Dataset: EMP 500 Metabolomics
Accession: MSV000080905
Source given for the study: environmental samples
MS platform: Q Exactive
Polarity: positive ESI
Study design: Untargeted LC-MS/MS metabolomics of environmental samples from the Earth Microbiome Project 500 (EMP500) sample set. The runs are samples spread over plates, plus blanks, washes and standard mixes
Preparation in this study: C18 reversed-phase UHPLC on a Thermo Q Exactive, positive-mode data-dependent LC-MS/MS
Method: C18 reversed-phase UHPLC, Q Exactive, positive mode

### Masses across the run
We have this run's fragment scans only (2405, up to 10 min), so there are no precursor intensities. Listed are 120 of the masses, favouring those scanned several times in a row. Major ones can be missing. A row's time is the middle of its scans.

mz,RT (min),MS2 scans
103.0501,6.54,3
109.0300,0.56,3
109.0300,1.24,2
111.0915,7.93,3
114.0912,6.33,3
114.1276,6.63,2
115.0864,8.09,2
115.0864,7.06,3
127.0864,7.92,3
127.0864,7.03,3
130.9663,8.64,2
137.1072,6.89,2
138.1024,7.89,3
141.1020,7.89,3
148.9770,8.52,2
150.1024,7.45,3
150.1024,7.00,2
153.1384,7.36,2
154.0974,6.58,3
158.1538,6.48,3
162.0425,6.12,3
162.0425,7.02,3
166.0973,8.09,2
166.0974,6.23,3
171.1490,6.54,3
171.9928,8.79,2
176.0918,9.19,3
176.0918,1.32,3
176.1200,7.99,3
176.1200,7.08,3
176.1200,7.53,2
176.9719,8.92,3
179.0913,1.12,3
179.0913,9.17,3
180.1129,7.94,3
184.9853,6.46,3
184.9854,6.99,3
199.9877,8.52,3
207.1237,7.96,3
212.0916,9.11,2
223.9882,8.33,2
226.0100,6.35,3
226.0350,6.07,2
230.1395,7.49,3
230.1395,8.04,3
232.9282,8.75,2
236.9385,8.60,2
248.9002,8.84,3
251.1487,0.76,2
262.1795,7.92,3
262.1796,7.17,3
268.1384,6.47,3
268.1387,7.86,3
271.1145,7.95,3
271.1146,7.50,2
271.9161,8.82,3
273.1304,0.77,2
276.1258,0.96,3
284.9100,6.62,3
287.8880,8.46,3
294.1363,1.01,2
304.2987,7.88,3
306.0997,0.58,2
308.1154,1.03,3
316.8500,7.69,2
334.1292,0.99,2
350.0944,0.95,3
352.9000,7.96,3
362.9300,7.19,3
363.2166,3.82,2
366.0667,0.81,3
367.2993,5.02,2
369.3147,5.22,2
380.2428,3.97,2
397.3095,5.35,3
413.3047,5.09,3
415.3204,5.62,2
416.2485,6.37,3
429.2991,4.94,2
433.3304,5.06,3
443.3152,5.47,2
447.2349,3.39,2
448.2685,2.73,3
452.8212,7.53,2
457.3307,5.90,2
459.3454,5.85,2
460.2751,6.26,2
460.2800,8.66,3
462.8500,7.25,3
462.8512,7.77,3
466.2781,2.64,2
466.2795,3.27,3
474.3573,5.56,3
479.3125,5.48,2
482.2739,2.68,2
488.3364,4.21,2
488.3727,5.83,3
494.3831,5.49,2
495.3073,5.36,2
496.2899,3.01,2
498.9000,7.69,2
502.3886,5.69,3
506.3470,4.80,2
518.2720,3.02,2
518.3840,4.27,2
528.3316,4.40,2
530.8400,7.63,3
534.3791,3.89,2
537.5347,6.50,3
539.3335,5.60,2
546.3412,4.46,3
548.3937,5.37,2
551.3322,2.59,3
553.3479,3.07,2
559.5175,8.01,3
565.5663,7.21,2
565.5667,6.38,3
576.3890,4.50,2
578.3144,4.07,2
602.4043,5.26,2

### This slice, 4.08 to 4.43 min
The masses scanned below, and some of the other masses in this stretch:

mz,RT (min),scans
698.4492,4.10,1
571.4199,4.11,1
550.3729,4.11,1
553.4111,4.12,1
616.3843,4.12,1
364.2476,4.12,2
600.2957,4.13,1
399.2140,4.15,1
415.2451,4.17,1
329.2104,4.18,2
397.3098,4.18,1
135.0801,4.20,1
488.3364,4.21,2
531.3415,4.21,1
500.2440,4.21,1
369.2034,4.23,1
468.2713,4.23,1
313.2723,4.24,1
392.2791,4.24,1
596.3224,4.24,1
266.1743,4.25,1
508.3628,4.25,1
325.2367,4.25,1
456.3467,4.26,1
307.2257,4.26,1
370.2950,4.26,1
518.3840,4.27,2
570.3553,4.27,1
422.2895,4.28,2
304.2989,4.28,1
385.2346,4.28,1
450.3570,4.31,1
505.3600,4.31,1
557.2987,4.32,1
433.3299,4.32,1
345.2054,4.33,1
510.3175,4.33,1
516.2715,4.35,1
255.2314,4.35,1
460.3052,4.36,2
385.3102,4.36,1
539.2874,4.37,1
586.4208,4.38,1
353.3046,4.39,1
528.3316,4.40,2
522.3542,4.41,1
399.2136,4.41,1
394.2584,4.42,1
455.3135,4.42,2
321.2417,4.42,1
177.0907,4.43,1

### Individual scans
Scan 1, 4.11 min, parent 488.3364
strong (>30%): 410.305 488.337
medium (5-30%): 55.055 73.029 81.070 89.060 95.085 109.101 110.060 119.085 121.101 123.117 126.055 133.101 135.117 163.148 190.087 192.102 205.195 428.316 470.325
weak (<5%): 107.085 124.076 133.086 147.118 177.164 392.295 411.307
Ion C29H46NO5+, likely [M+H]+ of C29H45NO5; structure open. Estimated probability 0.84.
Peak assignments:
488.337: precursor
470.325: C29H44NO4+ (loss of H2O)
428.316: C27H42NO3+ (loss of C2H4O2)
410.305: C27H40NO2+ (loss of C2H6O3)
392.295: C27H38NO+
205.195: C15H25+
192.102: C11H14NO2+
190.087: C11H12NO2+
177.164: C13H21+
163.148: C12H19+
147.118: C11H15+
135.117: C10H15+
133.101: C10H13+
126.055: C6H8NO2+
124.076: C7H10NO+
123.117: C9H15+
121.101: C9H13+
119.085: C9H11+
110.060: C6H8NO+
109.101: C8H13+
107.085: C8H11+
95.085: C7H11+
81.070: C6H9+
73.029: C3H5O2+
55.055: C4H7+

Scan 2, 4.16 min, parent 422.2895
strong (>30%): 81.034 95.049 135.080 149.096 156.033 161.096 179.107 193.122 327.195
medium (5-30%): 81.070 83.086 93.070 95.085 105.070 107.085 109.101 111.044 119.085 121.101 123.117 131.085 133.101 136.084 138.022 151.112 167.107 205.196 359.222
Tentative composition C24H40NO5+. Estimated probability 0.90.
Peak assignments:
359.222: C22H31O4+
327.195: C21H27O3+
205.196: C15H25+
193.122: C12H17O2+
179.107: C11H15O2+
167.107: C10H15O2+
161.096: C11H13O+
151.112: C10H15O+
149.096: C10H13O+
135.080: C9H11O+
133.101: C10H13+
131.085: C10H11+
123.117: C9H15+
121.101: C9H13+
119.085: C9H11+
111.044: C6H7O2+
109.101: C8H13+
107.085: C8H11+
105.070: C8H9+
95.085: C7H11+
95.049: C6H7O+
93.070: C7H9+
83.086: C6H11+
81.070: C6H9+
81.034: C5H5O+

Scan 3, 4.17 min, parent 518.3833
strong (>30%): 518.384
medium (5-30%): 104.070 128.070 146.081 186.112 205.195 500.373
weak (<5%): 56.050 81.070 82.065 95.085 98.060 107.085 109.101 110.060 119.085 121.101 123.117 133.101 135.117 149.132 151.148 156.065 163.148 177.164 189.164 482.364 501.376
The ion is C31H52NO5+. Estimated probability 0.97.
Peak assignments:
518.384: precursor
500.373: C31H50NO4+ (loss of H2O)
482.364: C31H48NO3+ (loss of 2 H2O)
205.195: C15H25+
189.164: C14H21+
186.112: C9H16NO3+
177.164: C13H21+
163.148: C12H19+
156.065: C7H10NO3+
151.148: C11H19+
149.132: C11H17+
146.081: C6H12NO3+
135.117: C10H15+
133.101: C10H13+
128.070: C6H10NO2+
123.117: C9H15+
121.101: C9H13+
119.085: C9H11+
110.060: C6H8NO+
109.101: C8H13+
107.085: C8H11+
104.070: C4H10NO2+
98.060: C5H8NO+
95.085: C7H11+
82.065: C5H8N+
81.070: C6H9+
56.050: C3H6N+

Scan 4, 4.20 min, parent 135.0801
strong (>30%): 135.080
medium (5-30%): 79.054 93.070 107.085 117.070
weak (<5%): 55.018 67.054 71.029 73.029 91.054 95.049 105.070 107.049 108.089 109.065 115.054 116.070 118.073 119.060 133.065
The ion is C9H11O+. Possibly formed in the source. Estimated probability 1.00.
Peak assignments:
135.080: precursor
117.070: C9H9+ (loss of H2O)
109.065: C7H9O+ (loss of C2H2)
107.085: C8H11+ (loss of CO)
107.049: C7H7O+ (loss of C2H4)
105.070: C8H9+ (loss of CH2O)
95.049: C6H7O+ (loss of C3H4)
93.070: C7H9+ (loss of C2H2O)
91.054: C7H7+ (loss of C2H4O)
79.054: C6H7+ (loss of C3H4O)
67.054: C5H7+ (loss of C4H4O)
55.018: C3H3O+ (loss of C6H8)

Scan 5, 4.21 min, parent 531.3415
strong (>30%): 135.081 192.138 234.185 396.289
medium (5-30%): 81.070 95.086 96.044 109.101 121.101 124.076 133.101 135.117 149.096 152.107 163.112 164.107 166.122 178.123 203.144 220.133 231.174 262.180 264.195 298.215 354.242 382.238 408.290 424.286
Ion C30H47N2O6+, likely [M+H]+ of C30H46N2O6; structure open. Estimated probability 0.82.
Peak assignments:
424.286: C27H38NO3+
408.290: C27H38NO2+
396.289: C26H38NO2+
382.238: C24H32NO3+
354.242: C23H32NO2+
298.215: C20H28NO+
264.195: C16H26NO2+
262.180: C16H24NO2+
234.185: C15H24NO+
231.174: C16H23O+
220.133: C13H18NO2+
203.144: C14H19O+
192.138: C12H18NO+
178.123: C11H16NO+
166.122: C10H16NO+
164.107: C10H14NO+
163.112: C11H15O+
152.107: C9H14NO+
149.096: C10H13O+
135.117: C10H15+
135.081: C9H11O+
133.101: C10H13+
124.076: C7H10NO+
121.101: C9H13+
109.101: C8H13+
96.044: C5H6NO+
95.086: C7H11+
81.070: C6H9+

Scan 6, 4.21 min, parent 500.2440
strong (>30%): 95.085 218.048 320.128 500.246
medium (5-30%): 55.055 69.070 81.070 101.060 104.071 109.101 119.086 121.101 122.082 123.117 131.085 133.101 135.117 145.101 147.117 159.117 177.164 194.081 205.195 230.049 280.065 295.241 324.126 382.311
Small ions: 159.117 C12H15+, 147.117 C11H15+, 145.101 C11H13+, 135.117 C10H15+, 133.101 C10H13+, 131.085 C10H11+, 123.117 C9H15+, 122.082 C4H12NO3+, 121.101 C9H13+, 119.086 C9H11+, 109.101 C8H13+, 104.071 C4H10NO2+, 101.060 C5H9O2+, 95.085 C7H11+, 81.070 C6H9+, 69.070 C5H9+, 55.055 C4H7+. Tentative formulas, best first: C28H38NO5S+ 0.12.

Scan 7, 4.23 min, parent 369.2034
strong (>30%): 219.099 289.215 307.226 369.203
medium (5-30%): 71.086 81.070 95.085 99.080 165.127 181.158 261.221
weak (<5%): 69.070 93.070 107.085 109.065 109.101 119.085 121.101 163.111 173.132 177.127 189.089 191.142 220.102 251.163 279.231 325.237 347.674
Tentative composition C21H30NaO4+. Estimated probability 0.69.
Peak assignments:
369.203: precursor
289.215: C19H29O2+ (loss of C2HNaO2)
261.221: C18H29O+
251.163: C15H23O3+
219.099: C11H16NaO3+
181.158: C12H21O+
177.127: C12H17O+
165.127: C11H17O+
109.065: C7H9O+
99.080: C6H11O+
95.085: C7H11+
81.070: C6H9+
71.086: C5H11+
Possible structures for C21H30O4 [M+Na]+ (probability):
Algestone, CC(=O)C1(O)C(O)CC2C3CCC4=CC(=O)CCC4(C)C3CCC21C 19%
not listed 81%

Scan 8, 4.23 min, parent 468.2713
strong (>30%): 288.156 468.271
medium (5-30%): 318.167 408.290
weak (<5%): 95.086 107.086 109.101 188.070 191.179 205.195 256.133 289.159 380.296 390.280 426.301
Tentative composition C26H39NNaO5+. Another ion of the same compound would help confirm this. Estimated probability 0.80.
Peak assignments:
468.271: precursor
318.167: C16H25NNaO4+
288.156: C15H23NNaO3+
205.195: C15H25+
188.070: C11H10NO2+
95.086: C7H11+

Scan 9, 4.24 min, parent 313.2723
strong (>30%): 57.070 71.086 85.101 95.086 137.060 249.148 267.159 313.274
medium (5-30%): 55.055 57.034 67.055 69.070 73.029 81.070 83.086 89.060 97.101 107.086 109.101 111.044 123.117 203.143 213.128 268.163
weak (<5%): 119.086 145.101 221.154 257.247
Tentative composition C19H37O3+. Estimated probability 0.87.
Peak assignments:
313.274: precursor
257.247: C16H33O2+ (loss of C3H4O)
145.101: C11H13+
123.117: C9H15+
119.086: C9H11+
111.044: C6H7O2+
109.101: C8H13+
107.086: C8H11+
97.101: C7H13+
95.086: C7H11+
85.101: C6H13+
83.086: C6H11+
81.070: C6H9+
73.029: C3H5O2+
71.086: C5H11+
69.070: C5H9+
67.055: C5H7+
57.070: C4H9+
57.034: C3H5O+
55.055: C4H7+

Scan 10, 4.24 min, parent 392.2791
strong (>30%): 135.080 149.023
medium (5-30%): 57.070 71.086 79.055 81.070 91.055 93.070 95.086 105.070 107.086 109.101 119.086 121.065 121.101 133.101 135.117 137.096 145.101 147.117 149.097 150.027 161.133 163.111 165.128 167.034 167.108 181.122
The ion is C23H38NO4+. Estimated probability 0.99.
Peak assignments:
181.122: C11H17O2+
167.108: C10H15O2+
167.034: C8H7O4+
165.128: C11H17O+
163.111: C11H15O+
161.133: C12H17+
149.097: C10H13O+
149.023: C8H5O3+
147.117: C11H15+
145.101: C11H13+
137.096: C9H13O+
135.117: C10H15+
135.080: C9H11O+
133.101: C10H13+
121.101: C9H13+
121.065: C8H9O+
119.086: C9H11+
109.101: C8H13+
107.086: C8H11+
105.070: C8H9+
95.086: C7H11+
93.070: C7H9+
91.055: C7H7+
81.070: C6H9+
79.055: C6H7+
71.086: C5H11+
57.070: C4H9+

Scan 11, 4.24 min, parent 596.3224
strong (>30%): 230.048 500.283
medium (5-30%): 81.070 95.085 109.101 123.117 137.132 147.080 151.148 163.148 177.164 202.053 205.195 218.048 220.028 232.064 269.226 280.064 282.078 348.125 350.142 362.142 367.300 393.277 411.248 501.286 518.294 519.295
Small ions: 163.148 C12H19+, 151.148 C11H19+, 137.132 C10H17+, 123.117 C9H15+, 109.101 C8H13+, 95.085 C7H11+, 81.070 C6H9+. Tentative formulas, best first: C31H50NO8S+ 0.22.

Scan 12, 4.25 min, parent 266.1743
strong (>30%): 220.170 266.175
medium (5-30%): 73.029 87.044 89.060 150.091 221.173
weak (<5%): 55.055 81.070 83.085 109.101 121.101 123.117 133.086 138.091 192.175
The ion is C15H24NO3+. Estimated probability 1.00.
Peak assignments:
266.175: precursor
220.170: C14H22NO+ (loss of CH2O2)
192.175: C13H22N+ (loss of C2H2O3)
150.091: C9H12NO+
123.117: C9H15+
87.044: C4H7O2+
73.029: C3H5O2+

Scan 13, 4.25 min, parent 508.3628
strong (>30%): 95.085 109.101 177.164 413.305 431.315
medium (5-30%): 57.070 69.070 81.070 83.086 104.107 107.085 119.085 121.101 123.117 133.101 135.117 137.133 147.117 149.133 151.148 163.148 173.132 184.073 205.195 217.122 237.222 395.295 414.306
Ion C29H50NO6+, likely [M+NH4]+ of C29H46O6; structure open. Estimated probability 0.96.
Peak assignments:
431.315: C27H43O4+ (loss of C2H7NO2)
413.305: C27H41O3+
395.295: C27H39O2+
237.222: C16H29O+
217.122: C14H17O2+
205.195: C15H25+
177.164: C13H21+
173.132: C13H17+
163.148: C12H19+
151.148: C11H19+
149.133: C11H17+
147.117: C11H15+
137.133: C10H17+
135.117: C10H15+
133.101: C10H13+
123.117: C9H15+
121.101: C9H13+
119.085: C9H11+
109.101: C8H13+
107.085: C8H11+
95.085: C7H11+
83.086: C6H11+
81.070: C6H9+
69.070: C5H9+
57.070: C4H9+

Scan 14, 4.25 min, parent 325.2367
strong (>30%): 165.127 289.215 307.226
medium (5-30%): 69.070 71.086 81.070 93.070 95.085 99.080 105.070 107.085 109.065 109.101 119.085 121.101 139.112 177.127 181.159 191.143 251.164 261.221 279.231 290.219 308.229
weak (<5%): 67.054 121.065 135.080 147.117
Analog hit: FA 18:2;O | [M+H]+ | delta +27.9949 | +CO. 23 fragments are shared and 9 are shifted. Ion C19H33O4+, neutral C19H32O4. The formula is firmer than the structure.
Peak assignments:
307.226: C19H31O3+ (loss of H2O)
289.215: C19H29O2+ (loss of 2 H2O)
279.231: C18H31O2+ (loss of CH2O2)
261.221: C18H29O+ (loss of CH2O2 + H2O)
251.164: C15H23O3+ (loss of C4H10O)
191.143: C13H19O+
181.159: C12H21O+
177.127: C12H17O+
165.127: C11H17O+
147.117: C11H15+
139.112: C9H15O+
135.080: C9H11O+
121.101: C9H13+
121.065: C8H9O+
119.085: C9H11+
109.101: C8H13+
109.065: C7H9O+
107.085: C8H11+
105.070: C8H9+
99.080: C6H11O+
95.085: C7H11+
93.070: C7H9+
81.070: C6H9+

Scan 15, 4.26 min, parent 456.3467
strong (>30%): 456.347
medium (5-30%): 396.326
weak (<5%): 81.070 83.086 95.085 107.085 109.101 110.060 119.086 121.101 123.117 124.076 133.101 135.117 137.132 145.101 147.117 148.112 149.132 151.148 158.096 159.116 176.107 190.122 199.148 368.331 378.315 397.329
Ion C29H46NO3+, likely [M+H]+ of C29H45NO3; structure open. Estimated probability 0.84.
Peak assignments:
456.347: precursor
396.326: C27H42NO+ (loss of C2H4O2)
378.315: C27H40N+ (loss of C2H6O3)
368.331: C26H42N+ (loss of C3H4O3)
199.148: C15H19+
190.122: C12H16NO+
176.107: C11H14NO+
159.116: C12H15+
158.096: C11H12N+
151.148: C11H19+
149.132: C11H17+
148.112: C10H14N+
147.117: C11H15+
145.101: C11H13+
137.132: C10H17+
135.117: C10H15+
133.101: C10H13+
124.076: C7H10NO+
123.117: C9H15+
121.101: C9H13+
119.086: C9H11+
110.060: C6H8NO+
109.101: C8H13+
107.085: C8H11+
95.085: C7H11+
83.086: C6H11+
81.070: C6H9+

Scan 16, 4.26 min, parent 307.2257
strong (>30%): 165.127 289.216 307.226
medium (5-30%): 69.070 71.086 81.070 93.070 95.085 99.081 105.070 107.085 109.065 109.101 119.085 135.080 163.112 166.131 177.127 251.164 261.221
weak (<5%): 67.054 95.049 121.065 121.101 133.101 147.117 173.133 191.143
Elutes with scan 14, and the two masses fit one molecule, C19H32O4, as [M+H]+ there and [M+H-H2O]+ here. That would make the ion C19H31O3+.
Peak assignments:
307.226: precursor
289.216: C19H29O2+ (loss of H2O)
261.221: C18H29O+ (loss of CH2O2)
251.164: C15H23O3+ (loss of C4H8)
191.143: C13H19O+
177.127: C12H17O+
173.133: C13H17+
165.127: C11H17O+
163.112: C11H15O+
147.117: C11H15+
135.080: C9H11O+
133.101: C10H13+
121.101: C9H13+
121.065: C8H9O+
119.085: C9H11+
109.101: C8H13+
109.065: C7H9O+
107.085: C8H11+
105.070: C8H9+
99.081: C6H11O+
95.085: C7H11+
95.049: C6H7O+
93.070: C7H9+
81.070: C6H9+
71.086: C5H11+
69.070: C5H9+
67.054: C5H7+

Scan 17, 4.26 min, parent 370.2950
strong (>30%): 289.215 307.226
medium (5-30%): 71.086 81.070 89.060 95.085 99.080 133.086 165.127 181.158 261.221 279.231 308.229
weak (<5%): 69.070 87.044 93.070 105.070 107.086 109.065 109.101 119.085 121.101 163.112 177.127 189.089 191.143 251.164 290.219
Ion C21H40NO4+, likely [M+NH4]+ of C21H36O4; structure open. Estimated probability 0.94.
Peak assignments:
307.226: C19H31O3+
289.215: C19H29O2+
279.231: C18H31O2+ (loss of C3H9NO2)
261.221: C18H29O+
181.158: C12H21O+
165.127: C11H17O+
109.065: C7H9O+
99.080: C6H11O+
95.085: C7H11+
81.070: C6H9+
71.086: C5H11+

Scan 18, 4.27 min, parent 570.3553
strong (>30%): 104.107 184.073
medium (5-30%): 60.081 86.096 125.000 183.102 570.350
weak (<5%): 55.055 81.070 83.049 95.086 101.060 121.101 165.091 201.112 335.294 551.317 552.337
[M+H]+ of LPC 22:5, C30H52NO7P (rule-based lipid annotation).
Peak assignments:
570.350: precursor
184.073: C5H15NO4P+
183.102: C10H15O3+
125.000: C2H6O4P+
104.107: C5H14NO+
101.060: C5H9O2+
86.096: C5H12N+
60.081: C3H10N+
55.055: C4H7+

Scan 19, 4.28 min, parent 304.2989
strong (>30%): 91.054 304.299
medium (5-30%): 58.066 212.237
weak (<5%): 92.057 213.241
Likely Benzododecinium, CCCCCCCCCCCC[N+](C)(C)Cc1ccccc1 or a close isomer (C21H38N, [M]+). Estimated probability 0.70.
Peak assignments:
304.299: precursor
212.237: C14H30N+ (loss of C7H8)
91.054: C7H7+
58.066: C3H8N+

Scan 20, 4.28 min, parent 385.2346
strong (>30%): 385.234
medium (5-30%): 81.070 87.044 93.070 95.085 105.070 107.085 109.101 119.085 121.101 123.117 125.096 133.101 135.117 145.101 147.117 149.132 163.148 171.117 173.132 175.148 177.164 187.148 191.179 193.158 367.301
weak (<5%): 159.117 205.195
Tentative composition C22H34NaO4+. A better scan would help confirm this. Estimated probability 0.78.
Peak assignments:
385.234: precursor
205.195: C15H25+
193.158: C13H21O+
191.179: C14H23+
187.148: C14H19+
177.164: C13H21+
175.148: C13H19+
173.132: C13H17+
171.117: C13H15+
163.148: C12H19+
159.117: C12H15+
149.132: C11H17+
147.117: C11H15+
145.101: C11H13+
135.117: C10H15+
133.101: C10H13+
125.096: C8H13O+
123.117: C9H15+
121.101: C9H13+
119.085: C9H11+
109.101: C8H13+
107.085: C8H11+
105.070: C8H9+
95.085: C7H11+
93.070: C7H9+
87.044: C4H7O2+
81.070: C6H9+
Possible structures for C22H34O4 [M+Na]+ (probability):
CCCCC=CCCCCCCCCCC1=C(O)C(=O)C=C(OC)C1=O 13%
not listed 87%

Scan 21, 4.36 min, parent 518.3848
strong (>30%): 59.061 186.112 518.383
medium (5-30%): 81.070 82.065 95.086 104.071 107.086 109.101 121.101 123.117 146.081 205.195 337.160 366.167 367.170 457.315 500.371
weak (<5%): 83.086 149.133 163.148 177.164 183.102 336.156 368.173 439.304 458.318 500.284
Tentative composition C31H52NO5+. A better scan would help confirm this. Estimated probability 0.89.
Peak assignments:
518.383: precursor
500.371: C31H50NO4+ (loss of H2O)
205.195: C15H25+
186.112: C9H16NO3+
183.102: C10H15O3+
177.164: C13H21+
163.148: C12H19+
149.133: C11H17+
146.081: C6H12NO3+
123.117: C9H15+
121.101: C9H13+
109.101: C8H13+
107.086: C8H11+
104.071: C4H10NO2+
95.086: C7H11+
83.086: C6H11+
82.065: C5H8N+
81.070: C6H9+

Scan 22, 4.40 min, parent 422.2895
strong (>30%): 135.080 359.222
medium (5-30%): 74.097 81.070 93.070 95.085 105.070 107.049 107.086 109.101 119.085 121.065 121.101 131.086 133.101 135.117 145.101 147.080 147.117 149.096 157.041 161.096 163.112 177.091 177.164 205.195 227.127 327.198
The ion is C24H40NO5+. Estimated probability 1.00.
Peak assignments:
359.222: C22H31O4+
227.127: C12H19O4+
205.195: C15H25+
177.164: C13H21+
177.091: C11H13O2+
163.112: C11H15O+
161.096: C11H13O+
149.096: C10H13O+
147.117: C11H15+
147.080: C10H11O+
145.101: C11H13+
135.117: C10H15+
135.080: C9H11O+
133.101: C10H13+
131.086: C10H11+
121.101: C9H13+
121.065: C8H9O+
119.085: C9H11+
109.101: C8H13+
107.086: C8H11+
107.049: C7H7O+
105.070: C8H9+
95.085: C7H11+
93.070: C7H9+
81.070: C6H9+

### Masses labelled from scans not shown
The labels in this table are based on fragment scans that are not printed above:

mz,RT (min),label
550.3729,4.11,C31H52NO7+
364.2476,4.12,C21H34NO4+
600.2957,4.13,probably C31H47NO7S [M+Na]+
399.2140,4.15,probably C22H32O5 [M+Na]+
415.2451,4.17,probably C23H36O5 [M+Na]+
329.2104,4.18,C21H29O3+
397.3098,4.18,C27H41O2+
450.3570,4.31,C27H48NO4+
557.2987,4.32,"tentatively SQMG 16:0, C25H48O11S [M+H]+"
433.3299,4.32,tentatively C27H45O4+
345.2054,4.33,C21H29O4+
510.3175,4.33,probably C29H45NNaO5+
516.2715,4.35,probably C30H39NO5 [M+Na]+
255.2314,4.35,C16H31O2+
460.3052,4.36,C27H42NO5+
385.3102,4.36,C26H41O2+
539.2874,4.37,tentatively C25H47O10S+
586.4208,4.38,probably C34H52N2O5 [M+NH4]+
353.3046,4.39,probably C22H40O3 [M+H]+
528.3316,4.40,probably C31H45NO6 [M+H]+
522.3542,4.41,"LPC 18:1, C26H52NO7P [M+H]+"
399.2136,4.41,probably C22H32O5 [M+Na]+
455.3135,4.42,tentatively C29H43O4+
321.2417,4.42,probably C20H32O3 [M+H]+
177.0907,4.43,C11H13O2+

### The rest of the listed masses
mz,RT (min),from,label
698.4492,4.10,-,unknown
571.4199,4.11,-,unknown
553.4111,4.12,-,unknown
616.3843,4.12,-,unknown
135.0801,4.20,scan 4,C9H11O+
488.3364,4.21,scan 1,probably C29H45NO5 [M+H]+
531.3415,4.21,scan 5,probably C30H46N2O6 [M+H]+
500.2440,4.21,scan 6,unknown
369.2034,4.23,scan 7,tentatively C21H30NaO4+
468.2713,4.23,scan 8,tentatively C26H39NNaO5+
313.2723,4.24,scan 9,tentatively C19H37O3+
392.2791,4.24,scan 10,C23H38NO4+
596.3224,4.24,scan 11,unknown
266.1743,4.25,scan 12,C15H24NO3+
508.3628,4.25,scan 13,probably C29H46O6 [M+NH4]+
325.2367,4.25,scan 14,probably C19H32O4 [M+H]+
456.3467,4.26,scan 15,probably C29H45NO3 [M+H]+
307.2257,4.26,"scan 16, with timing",probably [M+H-H2O]+ of the molecule that gives 325.2367 (C19H32O4)
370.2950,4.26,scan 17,probably C21H36O4 [M+NH4]+
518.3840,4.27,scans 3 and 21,C31H52NO5+
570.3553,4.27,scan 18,"LPC 22:5, C30H52NO7P [M+H]+"
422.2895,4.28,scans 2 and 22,tentatively C24H40NO5+
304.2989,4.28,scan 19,"likely Benzododecinium or an isomer, C21H38N [M]+, usually a lab contaminant"
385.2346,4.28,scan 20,tentatively C22H34NaO4+
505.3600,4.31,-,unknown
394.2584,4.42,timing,probably [M+NH4]+ of the molecule that gives 399.2136 (C22H32O5)

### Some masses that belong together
- At 4.25 min, 2 masses probably come from one molecule, C19H32O4: 325.2367 [M+H]+ and 307.2257 [M+H-H2O]+.
- At 4.41 min, 2 masses probably come from one molecule, C22H32O5: 399.2136 [M+Na]+ and 394.2584 [M+NH4]+.